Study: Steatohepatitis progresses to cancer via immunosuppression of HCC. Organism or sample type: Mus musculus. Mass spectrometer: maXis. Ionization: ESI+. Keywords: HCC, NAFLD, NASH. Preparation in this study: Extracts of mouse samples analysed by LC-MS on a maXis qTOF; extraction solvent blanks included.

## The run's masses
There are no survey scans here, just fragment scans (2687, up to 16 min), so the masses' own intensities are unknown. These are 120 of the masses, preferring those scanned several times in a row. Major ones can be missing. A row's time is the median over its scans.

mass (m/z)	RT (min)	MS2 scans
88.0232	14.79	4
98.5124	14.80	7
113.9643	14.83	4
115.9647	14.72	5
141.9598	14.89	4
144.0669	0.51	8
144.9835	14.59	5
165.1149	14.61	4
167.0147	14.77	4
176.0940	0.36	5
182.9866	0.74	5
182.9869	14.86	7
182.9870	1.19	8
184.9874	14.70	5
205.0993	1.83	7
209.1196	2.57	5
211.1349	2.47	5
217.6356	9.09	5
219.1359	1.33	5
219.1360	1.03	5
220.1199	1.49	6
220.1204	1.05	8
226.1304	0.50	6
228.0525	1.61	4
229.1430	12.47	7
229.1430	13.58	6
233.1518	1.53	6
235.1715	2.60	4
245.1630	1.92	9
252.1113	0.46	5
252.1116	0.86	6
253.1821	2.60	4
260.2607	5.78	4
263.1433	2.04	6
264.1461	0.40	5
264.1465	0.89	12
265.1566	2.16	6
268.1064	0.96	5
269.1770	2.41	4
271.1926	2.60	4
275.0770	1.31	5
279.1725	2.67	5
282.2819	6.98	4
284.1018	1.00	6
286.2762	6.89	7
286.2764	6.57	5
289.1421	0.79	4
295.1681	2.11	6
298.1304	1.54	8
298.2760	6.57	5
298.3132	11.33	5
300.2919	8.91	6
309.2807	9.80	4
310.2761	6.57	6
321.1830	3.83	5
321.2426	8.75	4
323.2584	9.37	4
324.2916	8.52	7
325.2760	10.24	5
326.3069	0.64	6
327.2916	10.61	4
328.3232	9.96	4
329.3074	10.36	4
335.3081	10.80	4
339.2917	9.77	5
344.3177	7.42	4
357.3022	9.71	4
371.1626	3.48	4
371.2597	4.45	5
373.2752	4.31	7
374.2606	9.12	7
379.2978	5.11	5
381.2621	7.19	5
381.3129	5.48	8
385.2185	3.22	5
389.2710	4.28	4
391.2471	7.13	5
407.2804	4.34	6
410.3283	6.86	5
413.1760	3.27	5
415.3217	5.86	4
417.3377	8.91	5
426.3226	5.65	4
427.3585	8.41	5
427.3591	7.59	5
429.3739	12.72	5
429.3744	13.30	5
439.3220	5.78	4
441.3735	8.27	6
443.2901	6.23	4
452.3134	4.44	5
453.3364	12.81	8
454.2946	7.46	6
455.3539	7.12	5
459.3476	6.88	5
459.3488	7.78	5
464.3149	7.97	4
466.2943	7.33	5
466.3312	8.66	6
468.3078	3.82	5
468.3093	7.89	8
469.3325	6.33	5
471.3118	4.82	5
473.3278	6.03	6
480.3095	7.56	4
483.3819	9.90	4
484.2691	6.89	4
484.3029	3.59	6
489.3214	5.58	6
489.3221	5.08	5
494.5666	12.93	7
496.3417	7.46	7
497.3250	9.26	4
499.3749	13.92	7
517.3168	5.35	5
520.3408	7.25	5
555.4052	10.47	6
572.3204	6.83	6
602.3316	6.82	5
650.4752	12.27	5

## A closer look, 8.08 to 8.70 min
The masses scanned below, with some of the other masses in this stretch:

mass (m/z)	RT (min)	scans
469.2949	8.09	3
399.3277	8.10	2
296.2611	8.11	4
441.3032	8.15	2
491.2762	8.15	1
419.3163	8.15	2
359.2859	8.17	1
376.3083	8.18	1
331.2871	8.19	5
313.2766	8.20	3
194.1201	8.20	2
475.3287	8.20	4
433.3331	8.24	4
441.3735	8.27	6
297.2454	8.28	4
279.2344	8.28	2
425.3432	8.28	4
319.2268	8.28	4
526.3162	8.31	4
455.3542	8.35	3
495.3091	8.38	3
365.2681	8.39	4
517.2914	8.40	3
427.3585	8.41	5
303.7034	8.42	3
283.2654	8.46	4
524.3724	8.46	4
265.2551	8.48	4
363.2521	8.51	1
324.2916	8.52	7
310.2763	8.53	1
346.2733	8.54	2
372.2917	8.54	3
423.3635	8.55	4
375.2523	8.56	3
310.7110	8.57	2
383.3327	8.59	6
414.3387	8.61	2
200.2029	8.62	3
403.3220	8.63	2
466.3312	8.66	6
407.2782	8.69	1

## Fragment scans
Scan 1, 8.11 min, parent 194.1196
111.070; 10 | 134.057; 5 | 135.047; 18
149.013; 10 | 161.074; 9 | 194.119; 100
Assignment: Ion formula C11H16NO2+; adduct and structure open. A better scan would help confirm this.

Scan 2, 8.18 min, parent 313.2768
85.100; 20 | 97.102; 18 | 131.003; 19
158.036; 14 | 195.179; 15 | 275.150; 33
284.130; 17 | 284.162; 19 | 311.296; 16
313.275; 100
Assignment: Low-mass fragments fit 97.102 C7H13+. Formula: undetermined. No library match.

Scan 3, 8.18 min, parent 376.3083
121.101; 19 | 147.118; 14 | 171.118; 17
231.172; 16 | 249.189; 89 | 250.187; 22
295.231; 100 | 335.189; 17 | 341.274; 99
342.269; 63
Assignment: Tentative composition C20H42NO5+. This ion alone may not settle the call. Some main peaks are unassigned, so the spectrum may be mixed.

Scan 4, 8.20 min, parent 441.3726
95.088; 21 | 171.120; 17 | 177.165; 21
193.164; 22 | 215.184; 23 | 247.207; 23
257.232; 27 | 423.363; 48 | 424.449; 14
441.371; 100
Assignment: Ion formula C30H49O2+; adduct and structure open.

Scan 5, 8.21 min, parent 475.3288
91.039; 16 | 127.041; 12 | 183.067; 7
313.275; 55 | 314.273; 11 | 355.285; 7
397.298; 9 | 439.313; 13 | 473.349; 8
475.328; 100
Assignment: Tentative composition C25H47O8+. A better scan would help confirm this.
Peak assignments:
475.328 C25H47O8+ precursor
397.298 C23H41O5+ (C2H6O3 lost)
355.285 C21H39O4+
313.275 C19H37O3+
183.067 C9H11O4+
127.041 C6H7O3+
91.039 C3H7O3+

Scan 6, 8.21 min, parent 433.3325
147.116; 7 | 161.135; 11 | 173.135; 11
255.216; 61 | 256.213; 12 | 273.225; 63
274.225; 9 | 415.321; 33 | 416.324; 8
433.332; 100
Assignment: Ion formula C27H45O4+; adduct and structure open. A better scan would help confirm this.

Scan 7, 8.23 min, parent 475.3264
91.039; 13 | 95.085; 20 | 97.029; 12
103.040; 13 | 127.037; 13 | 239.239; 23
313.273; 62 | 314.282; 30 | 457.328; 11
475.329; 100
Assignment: Tentative composition C25H47O8+. A better scan would help confirm this.
Peak assignments:
475.329 C25H47O8+ precursor
313.273 C19H37O3+
239.239 C16H31O+
103.040 C4H7O3+
97.029 C5H5O2+
95.085 C7H11+
91.039 C3H7O3+

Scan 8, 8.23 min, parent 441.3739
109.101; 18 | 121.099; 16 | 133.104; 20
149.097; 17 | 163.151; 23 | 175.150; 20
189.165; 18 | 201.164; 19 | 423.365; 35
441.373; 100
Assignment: Ion formula C30H49O2+; adduct and structure open.

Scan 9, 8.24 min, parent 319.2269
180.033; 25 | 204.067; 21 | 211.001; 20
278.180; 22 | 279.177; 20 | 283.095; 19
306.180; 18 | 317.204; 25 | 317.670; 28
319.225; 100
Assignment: Tentative composition C20H31O3+. A better scan would help confirm this. Some main peaks are unassigned, so the spectrum may be mixed.

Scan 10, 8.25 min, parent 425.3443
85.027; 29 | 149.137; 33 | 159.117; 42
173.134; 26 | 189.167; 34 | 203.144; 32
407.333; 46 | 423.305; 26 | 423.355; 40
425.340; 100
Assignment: Tentative composition C29H45O2+.

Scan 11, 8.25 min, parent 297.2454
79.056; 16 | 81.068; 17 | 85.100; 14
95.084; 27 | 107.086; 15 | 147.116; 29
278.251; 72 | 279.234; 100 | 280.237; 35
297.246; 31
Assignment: Tentative composition C18H33O3+.

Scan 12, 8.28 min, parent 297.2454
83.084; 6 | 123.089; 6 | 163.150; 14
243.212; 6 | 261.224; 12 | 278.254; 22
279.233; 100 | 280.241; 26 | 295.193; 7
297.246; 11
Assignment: Tentative composition C18H33O3+.
Peak assignments:
297.246 C18H33O3+ precursor
279.233 C18H31O2+ (H2O lost)
261.224 C18H29O+ (2 H2O lost)
243.212 C18H27+ (3 H2O lost)

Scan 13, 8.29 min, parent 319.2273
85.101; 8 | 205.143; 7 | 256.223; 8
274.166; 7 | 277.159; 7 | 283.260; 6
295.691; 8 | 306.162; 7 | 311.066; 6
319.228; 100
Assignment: Tentative composition C20H31O3+. A better scan would help confirm this.

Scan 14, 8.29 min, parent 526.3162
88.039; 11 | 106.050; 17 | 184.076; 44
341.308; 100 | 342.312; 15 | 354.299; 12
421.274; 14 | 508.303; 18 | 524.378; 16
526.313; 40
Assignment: Tentatively the lipid LPS 18:0 (C24H48NO9P, [M+H]+).
Peak assignments:
526.313 C24H49NO9P+ precursor
508.303 C24H47NO8P+ (H2O lost)
421.274 C21H42O6P+
354.299 C21H40NO3+
341.308 C21H41O3+
184.076 C12H10NO+
106.050 C3H8NO3+
88.039 C3H6NO2+

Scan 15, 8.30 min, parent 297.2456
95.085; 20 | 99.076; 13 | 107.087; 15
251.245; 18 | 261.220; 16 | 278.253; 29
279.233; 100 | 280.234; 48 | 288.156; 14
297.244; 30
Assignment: Ion formula C18H33O3+; adduct and structure open. A better scan would help confirm this.

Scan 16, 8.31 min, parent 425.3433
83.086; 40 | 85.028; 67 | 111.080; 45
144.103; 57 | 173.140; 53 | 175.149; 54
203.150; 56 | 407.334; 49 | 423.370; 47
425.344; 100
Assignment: Tentative composition C29H45O2+.

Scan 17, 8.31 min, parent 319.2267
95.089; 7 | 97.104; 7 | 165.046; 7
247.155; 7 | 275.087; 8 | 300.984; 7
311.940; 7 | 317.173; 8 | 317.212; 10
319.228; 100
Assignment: Tentative composition C20H31O3+. A better scan would help confirm this.

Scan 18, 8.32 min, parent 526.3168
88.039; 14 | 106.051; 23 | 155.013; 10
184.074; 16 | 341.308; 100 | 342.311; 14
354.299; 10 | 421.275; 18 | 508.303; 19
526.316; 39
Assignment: Probably LPS 18:0, C24H48NO9P, as [M+H]+.
Peak assignments:
526.316 C24H49NO9P+ precursor
508.303 C24H47NO8P+ (H2O lost)
421.275 C21H42O6P+
354.299 C21H40NO3+
341.308 C21H41O3+
184.074 C5H15NO4P+
106.051 C3H8NO3+
88.039 C3H6NO2+

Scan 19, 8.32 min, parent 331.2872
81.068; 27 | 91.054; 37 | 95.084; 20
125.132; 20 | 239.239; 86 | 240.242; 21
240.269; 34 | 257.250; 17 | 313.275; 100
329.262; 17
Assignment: Tentative composition C19H39O4+.
Peak assignments:
313.275 C19H37O3+ (H2O lost)
257.250 C16H33O2+ (C3H6O2 lost)
239.239 C16H31O+ (C3H8O3 lost)
125.132 C9H17+
91.054 C7H7+

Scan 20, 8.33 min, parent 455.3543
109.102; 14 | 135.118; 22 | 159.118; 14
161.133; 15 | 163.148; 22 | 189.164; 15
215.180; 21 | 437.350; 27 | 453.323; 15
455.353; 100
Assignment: Ion formula C30H47O3+; adduct and structure open.
Peak assignments:
455.353 C30H47O3+ precursor
215.180 C16H23+
189.164 C14H21+
163.148 C12H19+
161.133 C12H17+
159.118 C12H15+
135.118 C10H15+
109.102 C8H13+

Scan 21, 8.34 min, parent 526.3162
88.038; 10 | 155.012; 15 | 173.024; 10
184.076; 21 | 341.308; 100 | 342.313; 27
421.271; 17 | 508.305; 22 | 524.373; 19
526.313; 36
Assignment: Tentatively the lipid LPS 18:0 (C24H48NO9P, [M+H]+).
Peak assignments:
526.313 C24H49NO9P+ precursor
508.305 C24H47NO8P+ (H2O lost)
421.271 C21H42O6P+
341.308 C21H41O3+
184.076 C12H10NO+

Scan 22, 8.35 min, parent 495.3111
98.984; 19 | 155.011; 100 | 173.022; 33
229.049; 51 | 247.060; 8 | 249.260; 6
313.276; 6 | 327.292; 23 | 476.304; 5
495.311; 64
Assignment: Probably LPG O-18:2, C24H47O8P, as [M+H]+.
Peak assignments:
495.311 C24H48O8P+ precursor
327.292 C20H39O3+
313.276 C19H37O3+
249.260 C18H33+
173.022 C3H10O6P+
155.011 C3H8O5P+
98.984 H4O4P+

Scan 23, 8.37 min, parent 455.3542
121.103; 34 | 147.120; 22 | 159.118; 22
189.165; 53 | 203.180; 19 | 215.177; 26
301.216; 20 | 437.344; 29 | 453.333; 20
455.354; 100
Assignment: Ion formula C30H47O3+; adduct and structure open.

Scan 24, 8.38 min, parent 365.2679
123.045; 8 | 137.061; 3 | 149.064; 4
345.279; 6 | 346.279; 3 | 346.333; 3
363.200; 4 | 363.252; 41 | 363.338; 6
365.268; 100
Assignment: Low-mass fragments fit 123.045 C7H7O2+. Tentative formulas, best first: C22H37O4+ 0.24. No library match.

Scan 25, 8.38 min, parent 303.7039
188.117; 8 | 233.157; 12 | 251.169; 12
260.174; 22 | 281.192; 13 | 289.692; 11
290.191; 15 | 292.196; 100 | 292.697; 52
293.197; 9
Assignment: Formula: undetermined. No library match.

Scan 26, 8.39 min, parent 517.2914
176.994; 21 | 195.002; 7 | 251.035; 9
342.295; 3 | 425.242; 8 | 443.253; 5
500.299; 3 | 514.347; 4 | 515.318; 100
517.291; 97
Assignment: Elutes with scan 22, and together they fit one molecule, C24H47O8P, as [M+H]+ there and [M+Na]+ here. That would make the ion C24H47NaO8P+.

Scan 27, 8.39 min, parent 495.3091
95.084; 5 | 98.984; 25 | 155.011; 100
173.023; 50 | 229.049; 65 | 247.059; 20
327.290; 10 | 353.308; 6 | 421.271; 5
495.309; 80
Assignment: Probably LPG O-18:2, C24H47O8P, as [M+H]+.
Peak assignments:
495.309 C24H48O8P+ precursor
421.271 C21H42O6P+ (C3H6O2 lost)
353.308 C22H41O3+
327.290 C20H39O3+
155.011 C3H8O5P+
98.984 H4O4P+

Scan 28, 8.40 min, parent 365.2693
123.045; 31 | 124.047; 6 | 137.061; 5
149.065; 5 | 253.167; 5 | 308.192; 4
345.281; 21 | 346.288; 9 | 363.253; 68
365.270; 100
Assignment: Tentative composition C22H37O4+.

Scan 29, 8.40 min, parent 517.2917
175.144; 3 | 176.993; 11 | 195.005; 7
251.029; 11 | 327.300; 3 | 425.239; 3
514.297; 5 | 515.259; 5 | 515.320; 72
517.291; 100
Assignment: Appears at about the same time as scan 22, and together they fit one molecule, C24H47O8P, as [M+H]+ there and [M+Na]+ here. That would make the ion C24H47NaO8P+.

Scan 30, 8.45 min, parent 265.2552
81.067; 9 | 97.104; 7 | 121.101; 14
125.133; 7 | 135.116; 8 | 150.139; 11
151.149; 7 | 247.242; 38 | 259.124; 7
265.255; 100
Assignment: Tentative composition C18H33O+.

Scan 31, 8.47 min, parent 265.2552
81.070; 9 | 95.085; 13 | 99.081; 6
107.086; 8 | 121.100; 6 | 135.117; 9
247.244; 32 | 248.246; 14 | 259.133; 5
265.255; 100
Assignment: Tentative composition C18H33O+.
Peak assignments:
265.255 C18H33O+ precursor
247.244 C18H31+ (H2O lost)
135.117 C10H15+
107.086 C8H11+
99.081 C6H11O+
95.085 C7H11+
81.070 C6H9+

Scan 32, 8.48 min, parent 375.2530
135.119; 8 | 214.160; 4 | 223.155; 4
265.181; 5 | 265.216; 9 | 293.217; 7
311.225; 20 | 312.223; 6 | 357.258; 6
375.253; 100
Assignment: Tentative composition C21H36NaO4+. A better scan would help confirm this.

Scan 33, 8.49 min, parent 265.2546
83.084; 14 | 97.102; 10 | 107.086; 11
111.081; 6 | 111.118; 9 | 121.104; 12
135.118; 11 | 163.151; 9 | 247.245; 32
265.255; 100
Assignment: Ion formula C18H33O+; adduct and structure open. Likely class: Fatty Acyls.
Peak assignments:
265.255 C18H33O+ precursor
247.245 C18H31+ (H2O lost)
135.118 C10H15+
111.118 C8H15+
111.081 C7H11O+
107.086 C8H11+
97.102 C7H13+

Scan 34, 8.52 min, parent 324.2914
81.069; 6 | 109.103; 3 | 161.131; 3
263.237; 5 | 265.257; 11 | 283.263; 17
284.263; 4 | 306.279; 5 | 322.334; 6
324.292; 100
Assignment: Ion formula C20H38NO2+; adduct and structure open.

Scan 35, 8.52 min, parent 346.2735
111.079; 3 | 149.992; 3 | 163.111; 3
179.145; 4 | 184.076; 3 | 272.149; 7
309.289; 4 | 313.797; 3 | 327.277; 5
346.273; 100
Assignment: Formula: undetermined. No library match.

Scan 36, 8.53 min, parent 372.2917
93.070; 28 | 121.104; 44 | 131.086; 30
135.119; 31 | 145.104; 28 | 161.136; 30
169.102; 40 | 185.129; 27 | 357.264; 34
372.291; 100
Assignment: Ion formula C24H38NO2+; adduct and structure open. A better scan would help confirm this. Some main peaks are unassigned, so the spectrum may be mixed.

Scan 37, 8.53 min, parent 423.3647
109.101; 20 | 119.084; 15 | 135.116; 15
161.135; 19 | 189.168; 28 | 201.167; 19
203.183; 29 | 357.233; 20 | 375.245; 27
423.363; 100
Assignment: Tentative composition C30H47O+.

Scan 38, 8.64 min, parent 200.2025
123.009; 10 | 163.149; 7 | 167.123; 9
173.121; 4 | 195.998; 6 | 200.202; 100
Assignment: Tentative composition C12H26NO+.

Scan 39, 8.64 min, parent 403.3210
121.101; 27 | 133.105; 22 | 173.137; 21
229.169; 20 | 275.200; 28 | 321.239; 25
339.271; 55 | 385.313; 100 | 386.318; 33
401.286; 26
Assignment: Ion formula C26H43O3+; adduct and structure open.

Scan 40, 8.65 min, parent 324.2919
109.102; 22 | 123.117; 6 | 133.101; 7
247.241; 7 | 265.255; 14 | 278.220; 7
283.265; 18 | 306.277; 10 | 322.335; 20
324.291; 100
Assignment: Tentative composition C20H38NO2+.

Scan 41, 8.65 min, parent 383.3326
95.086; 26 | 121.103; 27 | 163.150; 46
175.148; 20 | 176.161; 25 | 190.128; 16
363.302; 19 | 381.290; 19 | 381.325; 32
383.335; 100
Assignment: Low-mass fragments fit 163.150 C12H19+, 121.103 C9H13+, 95.086 C7H11+. Formula: undetermined. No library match.

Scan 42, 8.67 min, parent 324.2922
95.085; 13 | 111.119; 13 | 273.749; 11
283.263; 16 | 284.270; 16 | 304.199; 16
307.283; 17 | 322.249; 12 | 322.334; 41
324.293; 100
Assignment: Ion formula C20H38NO2+; adduct and structure open. A better scan would help confirm this.

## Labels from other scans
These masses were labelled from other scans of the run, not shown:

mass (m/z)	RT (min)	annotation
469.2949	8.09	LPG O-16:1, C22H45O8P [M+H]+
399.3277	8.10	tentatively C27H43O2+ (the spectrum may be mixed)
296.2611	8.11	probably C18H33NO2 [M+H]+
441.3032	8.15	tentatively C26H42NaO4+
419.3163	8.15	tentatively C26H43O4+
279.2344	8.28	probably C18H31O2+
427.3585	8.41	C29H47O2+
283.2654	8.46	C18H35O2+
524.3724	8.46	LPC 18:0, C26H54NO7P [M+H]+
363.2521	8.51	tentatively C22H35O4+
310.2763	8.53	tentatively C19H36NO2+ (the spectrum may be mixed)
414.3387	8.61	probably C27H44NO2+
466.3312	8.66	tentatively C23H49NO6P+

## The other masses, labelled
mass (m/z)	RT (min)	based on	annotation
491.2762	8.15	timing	probably [M+Na]+ of the molecule that gives 469.2949 (LPG O-16:1)
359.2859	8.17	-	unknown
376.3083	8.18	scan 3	tentatively C20H42NO5+ (the spectrum may be mixed)
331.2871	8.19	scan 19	tentatively C19H39O4+
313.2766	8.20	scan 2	unknown
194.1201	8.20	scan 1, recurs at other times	probably C11H16NO2+ (perhaps background, or a peak's tail)
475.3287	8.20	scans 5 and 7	tentatively C25H47O8+
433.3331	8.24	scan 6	probably C27H45O4+
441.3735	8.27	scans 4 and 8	probably C30H49O2+
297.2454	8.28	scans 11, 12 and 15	tentatively C18H33O3+
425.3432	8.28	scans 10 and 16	tentatively C29H45O2+
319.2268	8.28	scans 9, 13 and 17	tentatively C20H31O3+ (the spectrum may be mixed)
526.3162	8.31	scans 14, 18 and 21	likely LPS 18:0, C24H48NO9P [M+H]+
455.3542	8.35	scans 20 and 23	C30H47O3+
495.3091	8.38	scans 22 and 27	likely LPG O-18:2, C24H47O8P [M+H]+
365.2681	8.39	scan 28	tentatively C22H37O4+
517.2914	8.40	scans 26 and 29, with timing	probably [M+Na]+ of the molecule that gives 495.3091 (likely LPG O-18:2)
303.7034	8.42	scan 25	unknown
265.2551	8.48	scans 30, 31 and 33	tentatively C18H33O+
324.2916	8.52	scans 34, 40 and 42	probably C20H38NO2+
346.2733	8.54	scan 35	unknown
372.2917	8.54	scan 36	probably C24H38NO2+ (the spectrum may be mixed)
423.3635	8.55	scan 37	tentatively C30H47O+
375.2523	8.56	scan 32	tentatively C21H36NaO4+
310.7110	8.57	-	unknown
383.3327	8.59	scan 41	unknown
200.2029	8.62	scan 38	tentatively C12H26NO+
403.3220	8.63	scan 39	probably C26H43O3+
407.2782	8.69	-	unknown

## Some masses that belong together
- At 8.09 min, 2 masses probably come from one molecule, LPG O-16:1 (C22H45O8P): 469.2949 [M+H]+ and 491.2762 [M+Na]+.
- At 8.38 min, 2 masses probably come from one molecule, likely LPG O-18:2 (C24H47O8P): 495.3091 [M+H]+ and 517.2914 [M+Na]+.